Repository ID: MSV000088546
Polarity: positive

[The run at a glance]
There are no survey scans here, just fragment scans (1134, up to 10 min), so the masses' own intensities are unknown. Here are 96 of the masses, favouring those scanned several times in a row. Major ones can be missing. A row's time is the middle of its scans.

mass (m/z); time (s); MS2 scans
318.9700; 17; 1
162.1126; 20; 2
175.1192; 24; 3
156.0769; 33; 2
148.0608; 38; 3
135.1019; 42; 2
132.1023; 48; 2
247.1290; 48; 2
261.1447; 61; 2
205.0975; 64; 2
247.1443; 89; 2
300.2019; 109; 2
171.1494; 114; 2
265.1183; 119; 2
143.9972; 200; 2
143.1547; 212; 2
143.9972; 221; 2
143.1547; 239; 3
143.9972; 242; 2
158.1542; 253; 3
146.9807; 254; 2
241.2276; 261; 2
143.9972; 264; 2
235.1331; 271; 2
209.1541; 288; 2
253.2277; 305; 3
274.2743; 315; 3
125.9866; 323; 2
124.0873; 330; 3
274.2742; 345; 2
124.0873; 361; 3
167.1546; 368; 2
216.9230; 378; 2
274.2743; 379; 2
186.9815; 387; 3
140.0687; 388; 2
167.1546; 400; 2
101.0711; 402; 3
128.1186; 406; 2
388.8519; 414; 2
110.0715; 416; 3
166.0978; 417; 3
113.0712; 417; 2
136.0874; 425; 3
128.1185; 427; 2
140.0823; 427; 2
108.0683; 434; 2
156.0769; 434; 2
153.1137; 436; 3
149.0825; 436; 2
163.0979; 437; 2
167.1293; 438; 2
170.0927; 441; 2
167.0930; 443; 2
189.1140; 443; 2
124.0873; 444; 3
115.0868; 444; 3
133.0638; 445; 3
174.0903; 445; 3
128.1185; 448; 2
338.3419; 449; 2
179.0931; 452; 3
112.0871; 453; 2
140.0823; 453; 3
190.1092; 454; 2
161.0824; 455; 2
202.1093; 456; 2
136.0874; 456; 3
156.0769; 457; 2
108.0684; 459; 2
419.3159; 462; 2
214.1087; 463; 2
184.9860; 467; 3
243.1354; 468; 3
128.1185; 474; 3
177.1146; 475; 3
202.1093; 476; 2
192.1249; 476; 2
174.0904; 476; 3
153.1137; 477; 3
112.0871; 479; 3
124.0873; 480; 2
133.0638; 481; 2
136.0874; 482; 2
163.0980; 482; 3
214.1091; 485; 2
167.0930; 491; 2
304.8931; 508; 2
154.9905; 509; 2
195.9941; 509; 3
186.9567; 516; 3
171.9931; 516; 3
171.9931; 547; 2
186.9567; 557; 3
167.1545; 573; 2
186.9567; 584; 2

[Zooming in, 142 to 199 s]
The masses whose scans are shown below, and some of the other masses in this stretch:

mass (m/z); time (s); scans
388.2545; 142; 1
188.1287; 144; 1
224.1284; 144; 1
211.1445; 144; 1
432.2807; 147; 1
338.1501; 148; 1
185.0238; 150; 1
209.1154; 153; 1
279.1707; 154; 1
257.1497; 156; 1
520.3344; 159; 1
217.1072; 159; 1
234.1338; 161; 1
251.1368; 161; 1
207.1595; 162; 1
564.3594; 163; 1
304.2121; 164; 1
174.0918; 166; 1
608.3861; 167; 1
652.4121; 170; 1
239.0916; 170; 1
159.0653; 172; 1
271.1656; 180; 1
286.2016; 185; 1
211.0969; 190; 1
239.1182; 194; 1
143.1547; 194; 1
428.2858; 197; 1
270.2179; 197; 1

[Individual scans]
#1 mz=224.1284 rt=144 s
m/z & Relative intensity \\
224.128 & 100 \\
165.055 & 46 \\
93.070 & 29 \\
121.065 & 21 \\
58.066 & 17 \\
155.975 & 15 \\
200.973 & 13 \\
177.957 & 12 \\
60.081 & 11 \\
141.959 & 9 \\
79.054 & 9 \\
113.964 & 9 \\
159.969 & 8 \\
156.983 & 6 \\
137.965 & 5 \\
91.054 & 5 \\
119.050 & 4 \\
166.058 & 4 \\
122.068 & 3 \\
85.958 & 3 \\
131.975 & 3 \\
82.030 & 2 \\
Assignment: Composition C12H18NO3+; not identified further.
Peaks: m/z 58.066 C3H8N+ (C9H10O3 lost); m/z 60.081 C3H10N+ (C9H8O3 lost); m/z 79.054 C6H7+ (C6H11NO3 lost); m/z 82.030 C4H4NO+ (C8H14O2 lost); m/z 91.054 C7H7+ (C5H11NO3 lost); m/z 93.070 C7H9+ (C5H9NO3 lost); m/z 119.050 C8H7O+ (C4H11NO2 lost); m/z 121.065 C8H9O+ (C4H9NO2 lost); m/z 165.055 C9H9O3+ (C3H9N lost); m/z 224.128 precursor

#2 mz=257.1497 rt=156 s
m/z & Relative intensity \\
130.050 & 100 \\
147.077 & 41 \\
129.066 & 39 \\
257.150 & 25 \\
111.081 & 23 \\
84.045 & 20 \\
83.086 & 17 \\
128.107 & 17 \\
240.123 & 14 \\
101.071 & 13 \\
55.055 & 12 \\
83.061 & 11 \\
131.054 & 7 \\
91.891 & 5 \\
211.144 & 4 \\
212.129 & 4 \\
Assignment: Likely formula C12H20N2O4 ([M+H]+, ion C12H21N2O4+). Class: Carboxylic acids and derivatives.
Peaks: m/z 55.055 C4H7+; m/z 83.061 C4H7N2+ (C8H14O4 lost); m/z 83.086 C6H11+ (C6H10N2O4 lost); m/z 84.045 C4H6NO+ (C8H15NO3 lost); m/z 101.071 C4H9N2O+ (C8H12O3 lost); m/z 111.081 C7H11O+ (C5H10N2O3 lost); m/z 128.107 C7H14NO+ (C5H7NO3 lost); m/z 129.066 C5H9N2O2+ (C7H12O2 lost); m/z 130.050 C5H8NO3+ (C7H13NO lost); m/z 147.077 C5H11N2O3+ (C7H10O lost); m/z 211.144 C11H19N2O2+ (CH2O2 lost); m/z 240.123 C12H18NO4+ (NH3 lost); m/z 257.150 precursor
Possible structures for C12H20N2O4 [M+H]+ (probability): N(2)-[(2E)-3-methylhex-2-enoyl]-glutamine, CCCC(C)=CC(=O)NC(CCC(N)=O)C(=O)O, p=17%; 5-amino-2-(hept-2-enoylamino)-5-oxopentanoic acid, CCCCC=CC(=O)NC(CCC(N)=O)C(=O)O (in silico), p=6%; not listed, p=77%

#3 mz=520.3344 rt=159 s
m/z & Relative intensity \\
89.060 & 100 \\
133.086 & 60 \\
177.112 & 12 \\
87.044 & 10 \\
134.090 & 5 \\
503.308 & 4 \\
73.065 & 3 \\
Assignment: C22H46O12, seen as [M+NH4]+. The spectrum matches undecaethylene glycol, C(COCCOCCOCCOCCOCCOCCOCCOCCO)OCCOCCO (MSI level 2). Regioisomers cannot be ruled out by MS2. Belongs to Organooxygen compounds.
Peaks: m/z 73.065 C4H9O+; m/z 87.044 C4H7O2+; m/z 89.060 C4H9O2+ (piece *CCOCCO); m/z 133.086 C6H13O3+ (piece *CCOCCOCCO); m/z 177.112 C8H17O4+ (piece *CCOCCOCCOCCO); m/z 503.308 C22H47O12+ (NH3 lost)

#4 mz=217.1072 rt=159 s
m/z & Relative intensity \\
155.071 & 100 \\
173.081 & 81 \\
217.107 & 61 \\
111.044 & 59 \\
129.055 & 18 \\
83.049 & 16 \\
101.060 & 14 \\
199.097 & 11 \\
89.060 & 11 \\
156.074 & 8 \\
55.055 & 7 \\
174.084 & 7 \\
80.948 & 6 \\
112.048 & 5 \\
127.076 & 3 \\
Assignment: Composition C10H17O5+; not identified further.
Peaks: m/z 55.055 C4H7+ (C6H10O5 lost); m/z 83.049 C5H7O+ (C5H10O4 lost); m/z 89.060 C4H9O2+ (C6H8O3 lost); m/z 101.060 C5H9O2+ (C5H8O3 lost); m/z 111.044 C6H7O2+ (C4H10O3 lost); m/z 129.055 C6H9O3+ (C4H8O2 lost); m/z 155.071 C8H11O3+ (C2H6O2 lost); m/z 173.081 C8H13O4+ (C2H4O lost); m/z 199.097 C10H15O4+ (H2O lost); m/z 217.107 precursor

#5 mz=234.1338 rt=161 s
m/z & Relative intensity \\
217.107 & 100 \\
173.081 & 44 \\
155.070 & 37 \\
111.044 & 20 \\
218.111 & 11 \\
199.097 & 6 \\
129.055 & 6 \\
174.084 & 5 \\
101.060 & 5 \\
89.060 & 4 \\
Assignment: Composition C10H20NO5+; not identified further.
Peaks: m/z 89.060 C4H9O2+ (C6H11NO3 lost); m/z 101.060 C5H9O2+ (C5H11NO3 lost); m/z 111.044 C6H7O2+; m/z 129.055 C6H9O3+ (C4H11NO2 lost); m/z 155.070 C8H11O3+; m/z 173.081 C8H13O4+ (C2H7NO lost); m/z 199.097 C10H15O4+ (H2O + NH3 lost); m/z 217.107 C10H17O5+ (NH3 lost)

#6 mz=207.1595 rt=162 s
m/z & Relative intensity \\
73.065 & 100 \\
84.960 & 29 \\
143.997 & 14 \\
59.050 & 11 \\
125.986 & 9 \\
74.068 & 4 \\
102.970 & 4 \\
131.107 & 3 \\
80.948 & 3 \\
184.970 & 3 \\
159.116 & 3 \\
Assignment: Likely formula C10H22O4 ([M+H]+, ion C10H23O4+). Class: Organooxygen compounds.
Peaks: m/z 59.050 C3H7O+ (C7H16O3 lost); m/z 73.065 C4H9O+ (C6H14O3 lost)
Possible structures for C10H22O4 [M+H]+ (probability): COCC(C)OCC(C)OCC(C)O, p=48%; 2-[2-(2-methoxypropoxy)propoxy]propan-1-ol, COC(C)COC(C)COC(C)CO, p=11%; 2-[1-(1-methoxypropan-2-yloxy)propan-2-yloxy]propan-1-ol, COCC(C)OCC(C)OC(C)CO, p=4%; 1-[1-(2-methoxypropoxy)propan-2-yloxy]propan-2-ol, COC(C)COCC(C)OCC(C)O, p=4%; not listed, p=33%

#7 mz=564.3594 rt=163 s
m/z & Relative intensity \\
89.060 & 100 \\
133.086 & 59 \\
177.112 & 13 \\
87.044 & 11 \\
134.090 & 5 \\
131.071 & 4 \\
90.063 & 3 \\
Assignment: Formula C24H50O13, ion [M+NH4]+. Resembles dodecaethylene glycol (OCCOCCOCCOCCOCCOCCOCCOCCOCCOCCOCCOCCO) but not peak for peak; possibly an isomer. Belongs to Organooxygen compounds.
Peaks: m/z 87.044 C4H7O2+; m/z 89.060 C4H9O2+; m/z 131.071 C6H11O3+; m/z 133.086 C6H13O3+; m/z 177.112 C8H17O4+

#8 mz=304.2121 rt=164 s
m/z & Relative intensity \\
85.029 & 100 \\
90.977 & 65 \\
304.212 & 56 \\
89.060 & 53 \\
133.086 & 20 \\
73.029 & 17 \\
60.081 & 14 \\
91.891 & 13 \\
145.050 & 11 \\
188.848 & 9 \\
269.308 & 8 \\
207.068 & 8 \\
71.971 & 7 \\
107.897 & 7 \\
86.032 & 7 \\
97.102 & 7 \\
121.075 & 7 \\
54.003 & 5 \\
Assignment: acylcarnitine; CAR 8:0;O; C15H29NO5; [M+H]+. Only the carbons, unsaturation and extra oxygens of the chain are known.
Peaks: m/z 60.081 C3H10N+; m/z 73.029 C3H5O2+; m/z 85.029 C4H5O2+; m/z 89.060 C4H9O2+; m/z 97.102 C7H13+; m/z 133.086 C6H13O3+ (C9H17NO2 lost); m/z 145.050 C6H9O4+ (C9H21NO lost); m/z 304.212 precursor

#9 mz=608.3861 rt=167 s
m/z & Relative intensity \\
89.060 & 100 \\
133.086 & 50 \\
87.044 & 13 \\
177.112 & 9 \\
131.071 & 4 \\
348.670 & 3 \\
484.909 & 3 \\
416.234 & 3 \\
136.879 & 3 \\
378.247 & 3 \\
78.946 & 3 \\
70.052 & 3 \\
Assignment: HO-PEG13-OH, OCCOCCOCCOCCOCCOCCOCCOCCOCCOCCOCCOCCOCCO; C26H54O14, [M+NH4]+. No standard was run. Class: Organooxygen compounds.
Peaks: m/z 87.044 C4H7O2+; m/z 89.060 C4H9O2+ (piece *CCOCCO); m/z 133.086 C6H13O3+ (piece *CCOCCOCCO); m/z 177.112 C8H17O4+ (piece *CCOCCOCCOCCO)
Possible structures for C26H54O14 [M+NH4]+ (probability): HO-PEG13-OH, OCCOCCOCCOCCOCCOCCOCCOCCOCCOCCOCCOCCOCCO, p=95%; not listed, p=5%

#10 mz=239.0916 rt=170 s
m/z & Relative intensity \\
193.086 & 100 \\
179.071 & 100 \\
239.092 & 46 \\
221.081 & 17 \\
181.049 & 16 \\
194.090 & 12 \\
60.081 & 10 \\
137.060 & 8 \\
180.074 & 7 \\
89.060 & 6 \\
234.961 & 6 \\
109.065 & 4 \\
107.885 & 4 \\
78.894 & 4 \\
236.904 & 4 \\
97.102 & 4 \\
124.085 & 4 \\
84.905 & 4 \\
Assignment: Likely formula C12H14O5 ([M+H]+, ion C12H15O5+).
Peaks: m/z 89.060 C4H9O2+ (C8H6O3 lost); m/z 109.065 C7H9O+ (C5H6O4 lost); m/z 137.060 C8H9O2+ (C4H6O3 lost); m/z 179.071 C10H11O3+ (C2H4O2 lost); m/z 181.049 C9H9O4+ (C3H6O lost); m/z 193.086 C11H13O3+ (CH2O2 lost); m/z 221.081 C12H13O4+ (H2O lost); m/z 239.092 precursor
Possible structures for C12H14O5 [M+H]+ (probability): 3-carboxy-4-methyl-5-propylene-2-furanpropanoic acid, CC=Cc1oc(CCC(=O)O)c(C(=O)O)c1C, p=25%; 3,4-dimethyl-5-carboxyethyl-2-furanacrylic acid, Cc1c(C=CC(=O)O)oc(CCC(=O)O)c1C, p=14%; CC1=CC(=O)C(CC(=O)O)(CC(=O)O)C(C)=C1, p=4%; CC1=CC=C(C)C(CC(=O)O)(CC(=O)O)C1=O, p=3%; not listed, p=54%

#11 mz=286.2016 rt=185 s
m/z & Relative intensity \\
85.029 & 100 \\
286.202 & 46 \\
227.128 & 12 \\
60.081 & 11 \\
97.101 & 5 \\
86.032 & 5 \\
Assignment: Composition C15H28NO4+; not identified further. Class: Fatty Acyls.
Peaks: m/z 60.081 C3H10N+; m/z 85.029 C4H5O2+; m/z 97.101 C7H13+ (C8H15NO4 lost); m/z 227.128 C12H19O4+ (C3H9N lost); m/z 286.202 precursor

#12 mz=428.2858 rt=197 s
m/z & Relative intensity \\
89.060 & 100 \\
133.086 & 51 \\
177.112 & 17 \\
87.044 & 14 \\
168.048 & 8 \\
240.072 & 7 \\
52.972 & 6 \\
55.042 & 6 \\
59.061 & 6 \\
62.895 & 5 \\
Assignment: Likely formula C19H38O9 ([M+NH4]+, ion C19H42NO9+).
Peaks: m/z 87.044 C4H7O2+; m/z 89.060 C4H9O2+; m/z 133.086 C6H13O3+; m/z 177.112 C8H17O4+
Possible structures for C19H38O9 [M+NH4]+ (probability): C=CCOCCOCCOCCOCCOCCOCCOCCOCCO, p=33%; CC(C)(C)OC(=O)CCOCCOCCOCCOCCOCCOCCO, p=14%; C=C(C)OCCOCCOCCOCCOCCOCCOCCOCCO, p=8%; OCCOCCOCCOCCOCCOCCOCCOC1CCCCO1, p=4%; COC(=O)CCOCCOCCOCCOCCOCCOCCOC(C)C, p=3%; not listed, p=38%

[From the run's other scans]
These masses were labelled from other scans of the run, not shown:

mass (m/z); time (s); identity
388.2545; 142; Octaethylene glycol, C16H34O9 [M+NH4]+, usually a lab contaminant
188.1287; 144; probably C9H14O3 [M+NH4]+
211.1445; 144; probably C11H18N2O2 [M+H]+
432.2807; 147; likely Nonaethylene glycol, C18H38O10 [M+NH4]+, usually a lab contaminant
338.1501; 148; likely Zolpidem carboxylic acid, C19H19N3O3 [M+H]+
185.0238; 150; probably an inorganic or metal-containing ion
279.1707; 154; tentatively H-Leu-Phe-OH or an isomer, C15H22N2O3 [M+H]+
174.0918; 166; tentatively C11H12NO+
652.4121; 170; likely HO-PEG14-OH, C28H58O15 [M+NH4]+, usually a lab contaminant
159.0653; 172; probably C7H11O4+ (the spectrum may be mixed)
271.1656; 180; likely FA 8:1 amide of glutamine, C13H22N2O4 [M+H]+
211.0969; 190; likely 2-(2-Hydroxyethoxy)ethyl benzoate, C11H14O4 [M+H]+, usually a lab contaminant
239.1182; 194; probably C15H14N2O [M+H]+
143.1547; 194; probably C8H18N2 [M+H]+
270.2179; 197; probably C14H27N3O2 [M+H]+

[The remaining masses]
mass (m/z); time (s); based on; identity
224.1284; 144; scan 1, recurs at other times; C12H18NO3+ (perhaps background, or a peak's tail)
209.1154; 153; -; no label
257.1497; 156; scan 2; probably C12H20N2O4 [M+H]+
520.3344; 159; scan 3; putatively undecaethylene glycol, C22H46O12 [M+NH4]+, usually a lab contaminant
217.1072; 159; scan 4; C10H17O5+
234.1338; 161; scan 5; C10H20NO5+
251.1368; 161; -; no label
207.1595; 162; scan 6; probably C10H22O4 [M+H]+
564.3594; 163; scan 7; tentatively dodecaethylene glycol or an isomer, C24H50O13 [M+NH4]+, usually a lab contaminant
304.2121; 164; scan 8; CAR 8:0;O, C15H29NO5 [M+H]+
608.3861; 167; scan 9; HO-PEG13-OH, C26H54O14 [M+NH4]+, usually a lab contaminant
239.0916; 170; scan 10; probably C12H14O5 [M+H]+
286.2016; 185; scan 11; C15H28NO4+
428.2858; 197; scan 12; probably C19H38O9 [M+NH4]+